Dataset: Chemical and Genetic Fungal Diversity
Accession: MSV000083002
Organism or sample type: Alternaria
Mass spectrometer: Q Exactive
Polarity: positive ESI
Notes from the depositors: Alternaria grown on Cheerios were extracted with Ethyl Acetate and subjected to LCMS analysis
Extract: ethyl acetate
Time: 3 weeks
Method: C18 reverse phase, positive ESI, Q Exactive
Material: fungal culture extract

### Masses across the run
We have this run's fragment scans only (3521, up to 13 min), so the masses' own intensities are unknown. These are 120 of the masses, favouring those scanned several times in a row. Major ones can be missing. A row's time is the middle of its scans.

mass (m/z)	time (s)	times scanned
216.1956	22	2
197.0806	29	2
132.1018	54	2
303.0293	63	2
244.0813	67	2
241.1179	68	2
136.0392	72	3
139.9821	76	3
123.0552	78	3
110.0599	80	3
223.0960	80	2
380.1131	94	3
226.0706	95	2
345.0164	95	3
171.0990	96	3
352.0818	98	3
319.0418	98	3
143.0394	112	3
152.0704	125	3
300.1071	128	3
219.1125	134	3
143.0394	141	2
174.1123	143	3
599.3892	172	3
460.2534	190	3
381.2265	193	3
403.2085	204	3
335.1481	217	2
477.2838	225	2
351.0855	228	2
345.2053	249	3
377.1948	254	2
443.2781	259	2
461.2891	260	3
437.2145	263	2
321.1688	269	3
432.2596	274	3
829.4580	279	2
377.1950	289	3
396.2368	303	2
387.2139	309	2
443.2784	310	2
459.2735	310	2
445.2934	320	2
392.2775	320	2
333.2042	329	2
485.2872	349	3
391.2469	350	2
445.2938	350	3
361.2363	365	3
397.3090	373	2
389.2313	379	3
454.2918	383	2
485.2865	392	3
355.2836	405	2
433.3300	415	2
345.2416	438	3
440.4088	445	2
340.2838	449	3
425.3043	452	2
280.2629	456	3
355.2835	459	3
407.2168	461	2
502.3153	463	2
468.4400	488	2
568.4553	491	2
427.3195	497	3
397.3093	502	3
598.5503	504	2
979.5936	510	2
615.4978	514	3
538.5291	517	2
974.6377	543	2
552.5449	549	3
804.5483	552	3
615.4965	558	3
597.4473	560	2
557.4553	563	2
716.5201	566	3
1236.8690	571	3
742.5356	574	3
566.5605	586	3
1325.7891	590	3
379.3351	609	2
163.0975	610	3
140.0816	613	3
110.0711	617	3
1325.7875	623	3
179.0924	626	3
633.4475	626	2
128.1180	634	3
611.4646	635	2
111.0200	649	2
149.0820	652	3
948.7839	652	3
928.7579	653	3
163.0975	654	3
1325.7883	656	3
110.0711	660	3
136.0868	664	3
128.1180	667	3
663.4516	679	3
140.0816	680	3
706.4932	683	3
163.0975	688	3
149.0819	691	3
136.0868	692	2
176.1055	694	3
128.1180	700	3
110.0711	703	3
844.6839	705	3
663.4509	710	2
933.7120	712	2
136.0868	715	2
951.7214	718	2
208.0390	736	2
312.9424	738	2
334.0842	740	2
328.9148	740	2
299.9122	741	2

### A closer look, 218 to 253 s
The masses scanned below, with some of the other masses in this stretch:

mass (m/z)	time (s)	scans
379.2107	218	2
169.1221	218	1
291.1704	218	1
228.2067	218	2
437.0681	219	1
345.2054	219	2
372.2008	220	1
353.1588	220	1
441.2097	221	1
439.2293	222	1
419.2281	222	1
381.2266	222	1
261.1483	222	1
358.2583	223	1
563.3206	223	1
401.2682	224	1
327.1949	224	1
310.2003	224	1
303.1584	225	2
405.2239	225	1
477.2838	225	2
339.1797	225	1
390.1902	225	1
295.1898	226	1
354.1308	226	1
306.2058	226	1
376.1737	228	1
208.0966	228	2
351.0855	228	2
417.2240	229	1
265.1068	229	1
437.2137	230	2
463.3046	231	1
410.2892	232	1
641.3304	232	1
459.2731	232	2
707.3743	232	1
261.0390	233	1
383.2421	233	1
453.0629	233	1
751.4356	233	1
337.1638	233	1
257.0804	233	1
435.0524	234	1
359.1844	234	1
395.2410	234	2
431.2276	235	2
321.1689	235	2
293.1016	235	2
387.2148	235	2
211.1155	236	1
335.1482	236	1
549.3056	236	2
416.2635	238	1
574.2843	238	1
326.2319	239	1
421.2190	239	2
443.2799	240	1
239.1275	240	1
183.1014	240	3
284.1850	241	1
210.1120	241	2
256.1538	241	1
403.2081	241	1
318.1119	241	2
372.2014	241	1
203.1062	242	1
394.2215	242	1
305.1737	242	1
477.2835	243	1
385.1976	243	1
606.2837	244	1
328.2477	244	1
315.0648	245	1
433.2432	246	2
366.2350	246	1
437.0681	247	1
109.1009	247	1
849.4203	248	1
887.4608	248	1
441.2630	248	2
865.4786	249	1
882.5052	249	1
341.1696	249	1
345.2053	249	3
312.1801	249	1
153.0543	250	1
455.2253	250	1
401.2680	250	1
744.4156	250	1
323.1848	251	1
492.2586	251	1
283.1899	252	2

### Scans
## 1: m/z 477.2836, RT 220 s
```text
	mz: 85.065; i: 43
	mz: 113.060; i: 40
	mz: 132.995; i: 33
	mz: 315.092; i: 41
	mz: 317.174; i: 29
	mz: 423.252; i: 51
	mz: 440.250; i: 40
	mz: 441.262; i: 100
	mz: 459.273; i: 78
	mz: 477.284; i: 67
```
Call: Ion formula C27H41O7+; adduct and structure open.
Assigned peaks:
  85.065 C5H9O+
  113.060 C6H9O2+
  317.174 C19H25O4+
  423.252 C27H35O4+
  441.262 C27H37O5+
  459.273 C27H39O6+
  477.284 precursor

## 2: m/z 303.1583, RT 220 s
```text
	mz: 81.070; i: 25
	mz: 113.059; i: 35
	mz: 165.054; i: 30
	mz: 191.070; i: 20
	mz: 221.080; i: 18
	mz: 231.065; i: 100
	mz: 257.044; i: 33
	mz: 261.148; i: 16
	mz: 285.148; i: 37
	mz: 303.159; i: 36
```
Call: Ion formula C18H23O4+; adduct and structure open.
Assigned peaks:
  81.070 C6H9+
  113.059 C6H9O2+
  165.054 C9H9O3+
  191.070 C11H11O3+
  221.080 C12H13O4+
  231.065 C13H11O4+
  261.148 C16H21O3+
  285.148 C18H21O3+
  303.159 precursor

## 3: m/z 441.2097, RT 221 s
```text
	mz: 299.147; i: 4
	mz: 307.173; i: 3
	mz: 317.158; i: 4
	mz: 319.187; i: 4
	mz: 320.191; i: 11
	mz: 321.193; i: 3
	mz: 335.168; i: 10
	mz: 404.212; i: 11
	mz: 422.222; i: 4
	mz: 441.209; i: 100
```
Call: Ion C21H30N4NaO5+, likely [M+Na]+ of C21H30N4O5; structure open.
Assigned peaks:
  299.147 C14H20N4NaO2+
  307.173 C13H24N4NaO3+
  317.158 C14H22N4NaO3+
  319.187 C17H28NaO4+
  335.168 C14H24N4NaO4+
  441.209 precursor

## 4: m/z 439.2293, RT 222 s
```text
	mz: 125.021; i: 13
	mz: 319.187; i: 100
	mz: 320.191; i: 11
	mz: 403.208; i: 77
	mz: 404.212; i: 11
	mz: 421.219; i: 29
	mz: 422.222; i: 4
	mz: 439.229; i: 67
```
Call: Ion C21H36NaO8+, likely [M+Na]+ of C21H36O8; structure open.
Assigned peaks:
  125.021 C4H6NaO3+
  319.187 C17H28NaO4+
  421.219 C21H34NaO7+
  439.229 precursor
Candidates for C21H36O8 [M+Na]+, with the chance of each:
  CC1CC2(CO2)C(O)C(C)C(O)C(C)C(=O)OC(C(C)O)C(C)C(O)C(C)C1=O (0.12)
  CCC1OC(=O)C(C)C(O)C(C)C(=O)C(C)(O)CC(C)C(=O)C(C)C(O)C1(C)O (in silico) (0.04)
  not listed (0.84)

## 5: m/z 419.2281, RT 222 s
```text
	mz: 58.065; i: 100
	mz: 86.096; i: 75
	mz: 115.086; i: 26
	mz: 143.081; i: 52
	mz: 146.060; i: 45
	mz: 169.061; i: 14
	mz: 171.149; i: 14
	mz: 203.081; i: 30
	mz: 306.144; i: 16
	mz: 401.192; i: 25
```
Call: Comes out with scan 3, and together they fit one molecule, C21H30N4O5, as [M+Na]+ there and [M+H]+ here. So this ion is probably C21H31N4O5+.
Assigned peaks:
  58.065 C3H8N+
  86.096 C5H12N+
  115.086 C5H11N2O+
  143.081 C6H11N2O2+
  146.060 C9H8NO+
  169.061 C7H9N2O3+
  171.149 C9H19N2O+
  203.081 C11H11N2O2+
  306.144 C15H20N3O4+
  401.192 C21H27N3O5+•

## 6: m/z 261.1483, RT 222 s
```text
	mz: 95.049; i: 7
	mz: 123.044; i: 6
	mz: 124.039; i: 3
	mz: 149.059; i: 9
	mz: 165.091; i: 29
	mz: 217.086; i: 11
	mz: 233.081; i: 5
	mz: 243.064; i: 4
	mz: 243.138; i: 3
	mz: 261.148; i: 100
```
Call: Ion formula C16H21O3+; adduct and structure open.
Assigned peaks:
  95.049 C6H7O+
  123.044 C7H7O2+
  149.059 C9H9O2+
  165.091 C10H13O2+
  217.086 C13H13O3+
  243.138 C16H19O2+
  261.148 precursor

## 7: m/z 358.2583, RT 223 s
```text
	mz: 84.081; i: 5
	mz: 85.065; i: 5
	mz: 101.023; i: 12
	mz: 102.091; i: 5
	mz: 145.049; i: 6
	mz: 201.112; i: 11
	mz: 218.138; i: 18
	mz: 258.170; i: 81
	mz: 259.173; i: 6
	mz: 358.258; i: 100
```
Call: Ion C19H36NO5+, likely [M+H]+ of C19H35NO5; structure open.
Assigned peaks:
  84.081 C5H10N+
  85.065 C5H9O+
  101.023 C4H5O3+
  102.091 C5H12NO+
  145.049 C6H9O4+
  201.112 C10H17O4+
  218.138 C10H20NO4+
  258.170 C13H24NO4+
  358.258 precursor
Candidates for C19H35NO5 [M+H]+, with the chance of each:
  CCCCOC(=O)CCC(=O)OCCN1C(C)(C)CC(O)CC1(C)C (in silico) (0.20)
  CC(C)COC(=O)CCC(=O)OCCN1C(C)(C)CC(O)CC1(C)C (in silico) (0.03)
  not listed (0.77)

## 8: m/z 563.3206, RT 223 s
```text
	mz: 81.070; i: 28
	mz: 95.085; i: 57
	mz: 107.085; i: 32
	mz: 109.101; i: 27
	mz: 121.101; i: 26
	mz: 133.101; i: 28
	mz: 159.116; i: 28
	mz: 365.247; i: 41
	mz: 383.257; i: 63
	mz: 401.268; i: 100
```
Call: Ion C31H47O9+, likely [M+H]+ of C31H46O9; structure open.
Assigned peaks:
  81.070 C6H9+
  95.085 C7H11+
  107.085 C8H11+
  109.101 C8H13+
  133.101 C10H13+
  159.116 C12H15+
  365.247 C25H33O2+
  383.257 C25H35O3+
  401.268 C25H37O4+

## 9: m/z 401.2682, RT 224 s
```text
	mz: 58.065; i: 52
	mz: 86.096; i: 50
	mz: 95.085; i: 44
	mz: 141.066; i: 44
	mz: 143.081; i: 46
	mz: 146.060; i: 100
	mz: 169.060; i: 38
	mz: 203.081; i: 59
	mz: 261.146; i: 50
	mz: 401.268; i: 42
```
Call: Small ions: 169.060 C7H9N2O3+, 143.081 C6H11N2O2+, 141.066 C6H9N2O2+, 95.085 C7H11+, 86.096 C5H12N+, 58.065 C3H8N+. Possible markers: 86.096 (leucine or isoleucine immonium). No formula scored well. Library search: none.

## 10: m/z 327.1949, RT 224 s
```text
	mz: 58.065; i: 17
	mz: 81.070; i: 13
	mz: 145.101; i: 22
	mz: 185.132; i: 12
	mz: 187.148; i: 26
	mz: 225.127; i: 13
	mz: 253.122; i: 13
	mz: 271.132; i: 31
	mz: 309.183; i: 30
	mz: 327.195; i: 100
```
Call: Ion formula C21H27O3+; adduct and structure open.
Assigned peaks:
  81.070 C6H9+
  145.101 C11H13+
  185.132 C14H17+
  187.148 C14H19+
  225.127 C16H17O+
  253.122 C17H17O2+
  271.132 C17H19O3+
  309.183 C21H25O2+
  327.195 precursor

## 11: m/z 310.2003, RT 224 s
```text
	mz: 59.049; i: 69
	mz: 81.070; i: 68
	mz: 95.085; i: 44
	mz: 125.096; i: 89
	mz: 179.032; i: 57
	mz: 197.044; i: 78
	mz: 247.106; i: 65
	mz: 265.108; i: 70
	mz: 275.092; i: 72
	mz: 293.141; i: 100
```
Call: Small ions: 125.096 C8H13O+, 95.085 C7H11+, 81.070 C6H9+, 59.049 C3H7O+. No formula scored well. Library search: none.

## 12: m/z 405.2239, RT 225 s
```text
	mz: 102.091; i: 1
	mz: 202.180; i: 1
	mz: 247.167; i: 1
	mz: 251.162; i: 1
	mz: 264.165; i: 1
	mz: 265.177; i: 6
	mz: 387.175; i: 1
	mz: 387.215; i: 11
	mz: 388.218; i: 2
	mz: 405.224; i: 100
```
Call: Ion C21H34NaO6+, likely [M+Na]+ of C21H34O6; structure open.
Assigned peaks:
  247.167 C14H24NaO2+
  251.162 C13H24NaO3+
  265.177 C14H26NaO3+
  387.215 C21H32NaO5+
  405.224 precursor
Candidates for C21H34O6 [M+Na]+, with the chance of each:
  Bicycloalternarene A, CC(C)=CCCC(C)(O)C(O)CCC(C)(O)C1CC2=C(CCC(O)C2=O)O1 (0.08)
  Bicycloalternarene B, CC(=CCCC(C)(O)C1CC2=C(CCC(O)C2=O)O1)CCC(O)C(C)(C)O (0.06)
  BCA 6, CC(CCC(O)C(C)(C)O)C1=CCC(C)(O)C1CC1=C(O)C(O)CCC1=O (0.04)
  not listed (0.82)

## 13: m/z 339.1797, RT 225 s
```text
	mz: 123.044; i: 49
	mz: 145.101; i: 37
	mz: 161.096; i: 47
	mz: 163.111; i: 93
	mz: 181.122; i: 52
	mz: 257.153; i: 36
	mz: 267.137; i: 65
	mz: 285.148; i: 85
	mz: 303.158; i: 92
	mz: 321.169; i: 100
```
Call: Ion formula C18H27O6+; adduct and structure open.
Assigned peaks:
  123.044 C7H7O2+
  145.101 C11H13+
  161.096 C11H13O+
  163.111 C11H15O+
  181.122 C11H17O2+
  257.153 C17H21O2+
  267.137 C18H19O2+
  285.148 C18H21O3+
  303.158 C18H23O4+
  321.169 C18H25O5+

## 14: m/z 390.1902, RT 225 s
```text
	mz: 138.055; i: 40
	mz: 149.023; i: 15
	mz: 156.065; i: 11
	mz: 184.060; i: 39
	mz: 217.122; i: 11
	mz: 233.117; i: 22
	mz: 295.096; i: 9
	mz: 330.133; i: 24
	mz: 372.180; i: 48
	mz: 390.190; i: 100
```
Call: Ion C21H28NO6+, likely [M+H]+ of C21H27NO6; structure open.
Assigned peaks:
  138.055 C7H8NO2+
  149.023 C8H5O3+
  156.065 C7H10NO3+
  184.060 C8H10NO4+
  217.122 C14H17O2+
  233.117 C14H17O3+
  295.096 C18H15O4+
  330.133 C18H20NO5+
  372.180 C21H26NO5+
  390.190 precursor

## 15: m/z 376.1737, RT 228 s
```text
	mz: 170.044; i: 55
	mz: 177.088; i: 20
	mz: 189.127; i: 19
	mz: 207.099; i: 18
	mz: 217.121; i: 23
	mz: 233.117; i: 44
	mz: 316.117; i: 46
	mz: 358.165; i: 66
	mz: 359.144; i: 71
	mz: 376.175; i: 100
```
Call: Ion C20H26NO6+, likely [M+H]+ of C20H25NO6; structure open.
Assigned peaks:
  170.044 C7H8NO4+
  189.127 C13H17O+
  217.121 C14H17O2+
  233.117 C14H17O3+
  316.117 C17H18NO5+
  358.165 C20H24NO5+
  376.175 precursor

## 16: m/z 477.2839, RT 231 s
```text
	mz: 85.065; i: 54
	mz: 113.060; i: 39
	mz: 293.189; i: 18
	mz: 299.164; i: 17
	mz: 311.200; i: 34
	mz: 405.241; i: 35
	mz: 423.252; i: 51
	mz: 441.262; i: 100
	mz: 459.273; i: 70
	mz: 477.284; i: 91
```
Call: Ion C27H41O7+, likely [M+H]+ of C27H40O7; structure open.
Assigned peaks:
  85.065 C5H9O+
  113.060 C6H9O2+
  299.164 C19H23O3+
  311.200 C21H27O2+
  405.241 C27H33O3+
  423.252 C27H35O4+
  441.262 C27H37O5+
  459.273 C27H39O6+
  477.284 precursor

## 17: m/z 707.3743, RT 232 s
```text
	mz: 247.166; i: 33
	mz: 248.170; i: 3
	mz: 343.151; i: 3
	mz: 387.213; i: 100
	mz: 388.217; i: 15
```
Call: Candidate ion formulas, none certain: C39H56NaO10+, score 0.51. The first would be C39H56O10 as [M+Na]+. Under C39H56NaO10+: fragment formulas: 387.213 C21H32NaO5+, 247.166 C14H24NaO2+. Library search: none.

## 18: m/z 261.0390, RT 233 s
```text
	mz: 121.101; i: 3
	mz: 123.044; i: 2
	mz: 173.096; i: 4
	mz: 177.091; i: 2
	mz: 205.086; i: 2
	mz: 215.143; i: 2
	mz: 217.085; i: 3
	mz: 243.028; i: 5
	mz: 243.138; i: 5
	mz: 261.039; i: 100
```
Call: Reads as calcium adduct ion (CaC7H13N2O6+).

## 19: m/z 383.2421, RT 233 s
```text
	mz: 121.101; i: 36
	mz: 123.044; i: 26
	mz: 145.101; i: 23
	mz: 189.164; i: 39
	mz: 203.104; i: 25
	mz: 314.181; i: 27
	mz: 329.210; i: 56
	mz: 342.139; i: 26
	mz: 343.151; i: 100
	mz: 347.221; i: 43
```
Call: Ion C21H35O6+, likely [M+H]+ of C21H34O6; structure open. Class: Prenol lipids.
Assigned peaks:
  123.044 C7H7O2+
  145.101 C11H13+
  189.164 C14H21+
  329.210 C21H29O3+
  347.221 C21H31O4+

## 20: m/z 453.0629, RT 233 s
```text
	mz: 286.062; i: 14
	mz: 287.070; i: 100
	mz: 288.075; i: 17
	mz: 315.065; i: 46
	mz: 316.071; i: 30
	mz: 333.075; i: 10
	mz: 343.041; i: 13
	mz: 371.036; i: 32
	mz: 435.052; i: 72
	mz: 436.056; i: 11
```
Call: Ion C23H17O8S+, likely [M+H]+ of C23H16O8S; structure open.
Assigned peaks:
  286.062 C19H10O3+•
  287.070 C19H11O3+
  315.065 C20H11O4+
  316.071 C20H12O4+•
  333.075 C20H13O5+
  343.041 C21H11O3S+
  435.052 C23H15O7S+

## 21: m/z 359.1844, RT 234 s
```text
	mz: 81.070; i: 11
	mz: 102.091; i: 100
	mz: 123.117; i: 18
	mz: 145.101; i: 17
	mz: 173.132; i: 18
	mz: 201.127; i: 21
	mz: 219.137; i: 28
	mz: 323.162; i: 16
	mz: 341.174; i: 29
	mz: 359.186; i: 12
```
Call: Tentative composition C21H27O5+.
Assigned peaks:
  81.070 C6H9+
  123.117 C9H15+
  145.101 C11H13+
  173.132 C13H17+
  201.127 C14H17O+
  219.137 C14H19O2+
  341.174 C21H25O4+
  359.186 precursor

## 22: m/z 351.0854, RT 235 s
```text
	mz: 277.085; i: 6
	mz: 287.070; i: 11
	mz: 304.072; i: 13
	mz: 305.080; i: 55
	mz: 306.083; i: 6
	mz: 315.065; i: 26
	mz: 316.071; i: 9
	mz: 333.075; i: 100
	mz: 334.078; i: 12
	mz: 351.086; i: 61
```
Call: Ion C20H15O6+, likely [M+H]+ of C20H14O6; structure open.
Assigned peaks:
  277.085 C18H13O3+
  287.070 C19H11O3+
  304.072 C19H12O4+•
  305.080 C19H13O4+
  315.065 C20H11O4+
  333.075 C20H13O5+
  351.086 precursor
Candidates for C20H14O6 [M+H]+, with the chance of each:
  Stemphyltoxin II, O=C1CCC2(O)c3c(ccc(O)c31)-c1ccc(O)c3c1C2C1OC1C3=O (0.10)
  O=C1C=Cc2c3c4c(c(O)ccc4c4ccc(O)c1c24)C(O)C(O)C3O (0.09)
  Alteichin, O=C1CC(O)C2c3c(ccc(O)c31)-c1ccc(O)c3c1C2(O)C=CC3=O (0.04)
  not listed (0.77)

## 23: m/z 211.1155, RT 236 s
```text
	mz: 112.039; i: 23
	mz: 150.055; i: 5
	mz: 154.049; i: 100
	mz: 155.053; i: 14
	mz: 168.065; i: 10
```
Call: Ion C11H16NO3+, likely [M+H]+ of C11H15NO3; structure open. The selected precursor is its M+1 isotope peak.

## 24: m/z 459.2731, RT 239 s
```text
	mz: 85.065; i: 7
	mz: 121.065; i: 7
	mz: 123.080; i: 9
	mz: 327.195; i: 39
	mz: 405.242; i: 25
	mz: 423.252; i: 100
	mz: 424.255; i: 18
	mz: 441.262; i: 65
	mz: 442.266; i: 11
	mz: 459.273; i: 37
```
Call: Ion formula C27H39O6+; adduct and structure open. Class: Steroids and steroid derivatives.
Assigned peaks:
  85.065 C5H9O+
  121.065 C8H9O+
  123.080 C8H11O+
  327.195 C21H27O3+
  405.242 C27H33O3+
  423.252 C27H35O4+
  441.262 C27H37O5+
  459.273 precursor

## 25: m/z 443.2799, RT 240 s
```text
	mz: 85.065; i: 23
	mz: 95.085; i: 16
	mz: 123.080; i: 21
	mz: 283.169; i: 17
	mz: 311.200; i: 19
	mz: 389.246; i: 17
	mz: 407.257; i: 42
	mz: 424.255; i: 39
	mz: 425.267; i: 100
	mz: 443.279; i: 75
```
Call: Ion formula C27H39O5+; adduct and structure open.
Assigned peaks:
  85.065 C5H9O+
  95.085 C7H11+
  123.080 C8H11O+
  283.169 C19H23O2+
  311.200 C21H27O2+
  389.246 C27H33O2+
  407.257 C27H35O3+
  425.267 C27H37O4+
  443.279 precursor

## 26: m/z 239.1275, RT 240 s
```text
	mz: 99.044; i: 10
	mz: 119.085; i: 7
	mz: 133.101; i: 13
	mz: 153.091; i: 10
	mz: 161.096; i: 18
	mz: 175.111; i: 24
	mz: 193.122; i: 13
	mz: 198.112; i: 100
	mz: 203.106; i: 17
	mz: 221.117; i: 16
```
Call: Ion C13H19O4+, likely [M+H]+ of C13H18O4; structure open.
Assigned peaks:
  99.044 C5H7O2+
  119.085 C9H11+
  133.101 C10H13+
  153.091 C9H13O2+
  161.096 C11H13O+
  175.111 C12H15O+
  193.122 C12H17O2+
  203.106 C13H15O2+
  221.117 C13H17O3+

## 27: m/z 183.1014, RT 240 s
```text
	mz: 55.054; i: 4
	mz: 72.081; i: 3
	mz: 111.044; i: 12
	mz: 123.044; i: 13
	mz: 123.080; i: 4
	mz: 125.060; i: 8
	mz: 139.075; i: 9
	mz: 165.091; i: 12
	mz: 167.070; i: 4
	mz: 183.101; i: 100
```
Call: Ion C10H15O3+, likely [M+H]+ of C10H14O3; structure open.
Assigned peaks:
  55.054 C4H7+
  111.044 C6H7O2+
  123.044 C7H7O2+
  123.080 C8H11O+
  125.060 C7H9O2+
  139.075 C8H11O2+
  165.091 C10H13O2+
  167.070 C9H11O3+
  183.101 precursor

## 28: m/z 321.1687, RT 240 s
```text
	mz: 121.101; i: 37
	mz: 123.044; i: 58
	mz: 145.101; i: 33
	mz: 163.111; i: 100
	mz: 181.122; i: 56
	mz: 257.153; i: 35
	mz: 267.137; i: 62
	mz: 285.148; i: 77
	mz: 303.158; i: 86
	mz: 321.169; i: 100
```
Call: Ion C18H25O5+, likely [M+H]+ of C18H24O5; structure open.
Assigned peaks:
  123.044 C7H7O2+
  145.101 C11H13+
  163.111 C11H15O+
  181.122 C11H17O2+
  257.153 C17H21O2+
  267.137 C18H19O2+
  285.148 C18H21O3+
  303.158 C18H23O4+
  321.169 precursor
Candidates for C18H24O5 [M+H]+, with the chance of each:
  CC12CCC3C(CCC4(O)C(O)C(=O)C=CC34O)C1CCC2=O (0.04)
  Tricycloalternarene L, CC(CCC(=O)O)C1=CCC2(C)OC3=C(CC12)C(=O)CCC3O (0.03)
  Tricycloalternarene a, CC(CCC(=O)O)C1=CCC2(C)OC3=C(CC12)C(=O)C(O)CC3 (0.03)
  not listed (0.90)

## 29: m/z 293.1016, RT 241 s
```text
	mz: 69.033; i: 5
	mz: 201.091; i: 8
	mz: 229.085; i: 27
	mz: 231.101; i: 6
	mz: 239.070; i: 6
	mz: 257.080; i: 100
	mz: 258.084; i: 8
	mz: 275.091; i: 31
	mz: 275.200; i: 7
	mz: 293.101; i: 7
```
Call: Tentative: Altenuene (C15H16O6, [M+H]+), COc1cc(O)c2c(c1)C1=CC(O)C(O)CC1(C)OC2=O, or a close isomer. Compound class: Organoheterocyclic compounds / Benzopyrans.
Assigned peaks:
  69.033 C4H5O+
  201.091 C13H13O2+
  229.085 C14H13O3+
  231.101 C14H15O3+
  239.070 C15H11O3+
  257.080 C15H13O4+
  275.091 C15H15O5+
  293.101 precursor

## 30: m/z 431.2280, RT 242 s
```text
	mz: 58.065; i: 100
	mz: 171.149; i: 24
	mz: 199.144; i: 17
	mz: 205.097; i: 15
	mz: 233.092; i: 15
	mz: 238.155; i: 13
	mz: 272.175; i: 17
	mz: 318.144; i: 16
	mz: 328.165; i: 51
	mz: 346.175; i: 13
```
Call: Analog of Tentoxin (CC(C)CC1NC(=O)C(C)N(C)C(=O)CNC(=O)C(=Cc2ccccc2)N(C)C1=O); mass difference +15.9949, +O. (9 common, 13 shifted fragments) So [M+H]+ of C22H30N4O5. The formula is firmer than the structure.
Assigned peaks:
  58.065 C3H8N+
  171.149 C9H19N2O+
  199.144 C10H19N2O2+
  205.097 C11H13N2O2+
  233.092 C12H13N2O3+
  238.155 C12H20N3O2+
  272.175 C16H22N3O+
  318.144 C16H20N3O4+
  328.165 C18H22N3O3+
  346.175 C18H24N3O4+

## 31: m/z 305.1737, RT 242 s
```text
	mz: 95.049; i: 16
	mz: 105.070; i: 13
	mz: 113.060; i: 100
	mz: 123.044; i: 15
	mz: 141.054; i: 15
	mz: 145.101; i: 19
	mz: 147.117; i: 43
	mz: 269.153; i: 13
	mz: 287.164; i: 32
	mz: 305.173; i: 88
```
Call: Ion formula C18H25O4+; adduct and structure open.
Assigned peaks:
  95.049 C6H7O+
  105.070 C8H9+
  113.060 C6H9O2+
  123.044 C7H7O2+
  141.054 C7H9O3+
  145.101 C11H13+
  147.117 C11H15+
  269.153 C18H21O2+
  287.164 C18H23O3+
  305.173 precursor

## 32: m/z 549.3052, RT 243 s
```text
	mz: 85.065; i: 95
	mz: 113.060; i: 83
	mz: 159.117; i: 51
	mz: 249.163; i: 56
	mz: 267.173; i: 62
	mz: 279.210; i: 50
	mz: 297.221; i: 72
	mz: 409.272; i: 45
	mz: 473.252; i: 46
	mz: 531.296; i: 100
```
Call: Ion C30H45O9+, likely [M+H]+ of C30H44O9; structure open. Class: Steroids and steroid derivatives.
Assigned peaks:
  85.065 C5H9O+
  113.060 C6H9O2+
  159.117 C12H15+
  249.163 C19H21+
  267.173 C19H23O+
  279.210 C21H27+
  297.221 C21H29O+
  409.272 C27H37O3+
  473.252 C27H37O7+
  531.296 C30H43O8+

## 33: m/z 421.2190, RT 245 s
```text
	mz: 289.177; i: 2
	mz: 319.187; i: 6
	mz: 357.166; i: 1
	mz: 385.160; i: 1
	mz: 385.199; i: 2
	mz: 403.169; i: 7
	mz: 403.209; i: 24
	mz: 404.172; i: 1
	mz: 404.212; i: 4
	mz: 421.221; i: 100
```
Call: Ion C21H34NaO7+, likely [M+Na]+ of C21H34O7; structure open.
Assigned peaks:
  289.177 C16H26NaO3+
  319.187 C17H28NaO4+
  403.209 C21H32NaO6+
  421.221 precursor

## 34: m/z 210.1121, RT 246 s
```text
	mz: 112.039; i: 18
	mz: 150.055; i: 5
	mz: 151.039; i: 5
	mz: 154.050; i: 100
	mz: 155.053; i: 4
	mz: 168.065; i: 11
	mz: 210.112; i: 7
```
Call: Ion formula C11H16NO3+; adduct and structure open.
Assigned peaks:
  112.039 C5H6NO2+
  150.055 C8H8NO2+
  151.039 C8H7O3+
  154.050 C7H8NO3+
  168.065 C8H10NO3+
  210.112 precursor

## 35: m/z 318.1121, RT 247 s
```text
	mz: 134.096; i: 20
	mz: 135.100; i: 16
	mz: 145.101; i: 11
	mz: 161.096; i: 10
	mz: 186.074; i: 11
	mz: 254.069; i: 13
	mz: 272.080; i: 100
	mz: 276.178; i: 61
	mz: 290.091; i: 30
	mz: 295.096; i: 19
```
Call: Small ions: 145.101 C11H13+, 134.096 C9H12N+. No formula scored well. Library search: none.

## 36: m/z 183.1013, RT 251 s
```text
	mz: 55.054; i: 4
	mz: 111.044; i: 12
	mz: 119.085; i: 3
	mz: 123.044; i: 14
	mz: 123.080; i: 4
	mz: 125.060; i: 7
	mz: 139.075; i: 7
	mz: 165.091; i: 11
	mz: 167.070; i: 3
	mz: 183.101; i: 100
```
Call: Ion C10H15O3+, likely [M+H]+ of C10H14O3; structure open.
Assigned peaks:
  55.054 C4H7+
  111.044 C6H7O2+
  119.085 C9H11+
  123.044 C7H7O2+
  123.080 C8H11O+
  125.060 C7H9O2+
  139.075 C8H11O2+
  165.091 C10H13O2+
  167.070 C9H11O3+
  183.101 precursor

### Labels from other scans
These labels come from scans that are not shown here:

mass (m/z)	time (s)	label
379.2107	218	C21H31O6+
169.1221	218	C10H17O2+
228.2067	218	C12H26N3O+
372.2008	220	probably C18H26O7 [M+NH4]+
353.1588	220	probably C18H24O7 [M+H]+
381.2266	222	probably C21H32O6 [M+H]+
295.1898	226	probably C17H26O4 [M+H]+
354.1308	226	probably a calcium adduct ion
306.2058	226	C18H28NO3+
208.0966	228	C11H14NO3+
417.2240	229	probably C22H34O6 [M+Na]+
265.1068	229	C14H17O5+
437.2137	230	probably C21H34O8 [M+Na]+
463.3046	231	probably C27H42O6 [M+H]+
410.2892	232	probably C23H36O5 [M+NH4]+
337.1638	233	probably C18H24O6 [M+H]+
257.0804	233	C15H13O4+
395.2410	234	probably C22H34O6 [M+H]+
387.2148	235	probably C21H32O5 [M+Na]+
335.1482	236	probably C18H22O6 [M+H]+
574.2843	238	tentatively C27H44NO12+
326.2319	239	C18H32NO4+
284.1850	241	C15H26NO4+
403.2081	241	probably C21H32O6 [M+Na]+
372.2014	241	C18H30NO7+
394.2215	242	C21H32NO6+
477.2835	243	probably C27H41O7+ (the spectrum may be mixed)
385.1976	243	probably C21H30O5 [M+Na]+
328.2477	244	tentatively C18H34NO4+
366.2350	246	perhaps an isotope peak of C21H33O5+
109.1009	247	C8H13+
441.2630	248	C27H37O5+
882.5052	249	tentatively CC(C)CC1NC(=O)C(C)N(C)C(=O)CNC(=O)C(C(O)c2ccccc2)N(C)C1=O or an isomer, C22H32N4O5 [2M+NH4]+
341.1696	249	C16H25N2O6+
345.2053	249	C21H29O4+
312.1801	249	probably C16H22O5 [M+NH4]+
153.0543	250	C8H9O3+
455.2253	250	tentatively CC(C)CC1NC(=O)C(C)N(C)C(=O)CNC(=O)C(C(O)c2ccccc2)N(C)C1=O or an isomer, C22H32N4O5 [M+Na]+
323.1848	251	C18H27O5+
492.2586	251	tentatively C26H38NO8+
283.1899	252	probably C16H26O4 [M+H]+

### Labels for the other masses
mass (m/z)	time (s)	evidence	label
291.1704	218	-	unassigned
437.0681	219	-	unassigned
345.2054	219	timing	probably [M+H-2H2O]+ of the molecule that gives 381.2266 (C21H32O6)
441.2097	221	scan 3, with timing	probably [M+Na]+ of the molecule that gives 419.2281 (C21H30N4O5)
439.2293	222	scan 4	probably C21H36O8 [M+Na]+
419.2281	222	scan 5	probably C21H30N4O5 [M+H]+
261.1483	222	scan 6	C16H21O3+
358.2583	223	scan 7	probably C19H35NO5 [M+H]+
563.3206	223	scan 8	probably C31H46O9 [M+H]+
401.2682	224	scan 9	unassigned
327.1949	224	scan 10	C21H27O3+
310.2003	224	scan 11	unassigned
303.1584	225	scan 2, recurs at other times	C18H23O4+ (perhaps background, or a peak's tail)
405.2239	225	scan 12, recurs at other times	probably C21H34O6 [M+Na]+ (perhaps background, or a peak's tail)
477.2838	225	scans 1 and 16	probably C27H40O7 [M+H]+
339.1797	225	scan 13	C18H27O6+
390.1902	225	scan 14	probably C21H27NO6 [M+H]+
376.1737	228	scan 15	probably C20H25NO6 [M+H]+
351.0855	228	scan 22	probably C20H14O6 [M+H]+
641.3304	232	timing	probably [2M+H]+ of the molecule that gives 321.1689 (C18H24O5)
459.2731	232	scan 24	C27H39O6+
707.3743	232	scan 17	unassigned
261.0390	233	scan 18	probably a calcium adduct ion
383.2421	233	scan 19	probably C21H34O6 [M+H]+
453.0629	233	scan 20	probably C23H16O8S [M+H]+
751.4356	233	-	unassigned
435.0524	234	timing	probably [M+H-H2O]+ of the molecule that gives 453.0629 (C23H16O8S)
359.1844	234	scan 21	tentatively C21H27O5+
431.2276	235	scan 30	probably C22H30N4O5 [M+H]+
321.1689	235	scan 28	probably C18H24O5 [M+H]+
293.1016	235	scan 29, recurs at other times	tentatively Altenuene or an isomer, C15H16O6 [M+H]+ (perhaps background, or a peak's tail)
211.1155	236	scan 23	perhaps an isotope peak of C11H16NO3+
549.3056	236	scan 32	probably C30H44O9 [M+H]+
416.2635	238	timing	probably [M+NH4]+ of the molecule that gives 421.2190 (C21H34O7)
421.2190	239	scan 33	probably C21H34O7 [M+Na]+
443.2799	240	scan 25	C27H39O5+
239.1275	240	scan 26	probably C13H18O4 [M+H]+
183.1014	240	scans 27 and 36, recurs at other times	probably C10H14O3 [M+H]+ (perhaps background, or a peak's tail)
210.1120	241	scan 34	C11H16NO3+
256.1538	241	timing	probably [M+NH4]+ of the molecule that gives 239.1275 (C13H18O4)
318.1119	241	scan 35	unassigned
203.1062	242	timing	probably [M+H-2H2O]+ of the molecule that gives 239.1275 (C13H18O4)
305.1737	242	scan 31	C18H25O4+
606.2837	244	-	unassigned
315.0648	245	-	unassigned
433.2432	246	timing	probably [M+H]+ of the molecule that gives 455.2253 (C22H32N4O5)
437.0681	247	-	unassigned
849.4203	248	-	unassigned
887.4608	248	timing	probably [2M+Na]+ of the molecule that gives 455.2253 (C22H32N4O5)
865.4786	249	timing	probably [2M+H]+ of the molecule that gives 882.5052 (C22H32N4O5)
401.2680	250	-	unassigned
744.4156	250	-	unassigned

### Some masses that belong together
- At 222 s, 2 masses probably come from one molecule, C21H30N4O5: 419.2281 [M+H]+ and 441.2097 [M+Na]+.
- At 222 s, 2 masses probably come from one molecule, C21H32O6: 381.2266 [M+H]+ and 345.2054 [M+H-2H2O]+.
- At 233 s, 2 masses probably come from one molecule, C23H16O8S: 453.0629 [M+H]+ and 435.0524 [M+H-H2O]+.
- At 235 s, 2 masses probably come from one molecule, C18H24O5: 321.1689 [M+H]+ and 641.3304 [2M+H]+.
- At 239 s, 2 masses probably come from one molecule, C21H34O7: 421.2190 [M+Na]+ and 416.2635 [M+NH4]+.
- At 240 s, 3 masses probably come from one molecule, C13H18O4: 239.1275 [M+H]+, 256.1538 [M+NH4]+ and 203.1062 [M+H-2H2O]+.
- At 249 s, 2 masses probably come from one molecule, tentatively CC(C)CC1NC(=O)C(C)N(C)C(=O)CNC(=O)C(C(O)c2ccccc2)N(C)C1=O or an isomer (C22H32N4O5): 882.5052 [2M+NH4]+ and 865.4786 [2M+H]+.
- At 250 s, 3 masses probably come from one molecule, tentatively CC(C)CC1NC(=O)C(C)N(C)C(=O)CNC(=O)C(C(O)c2ccccc2)N(C)C1=O or an isomer (C22H32N4O5): 455.2253 [M+Na]+, 433.2432 [M+H]+ and 887.4608 [2M+Na]+.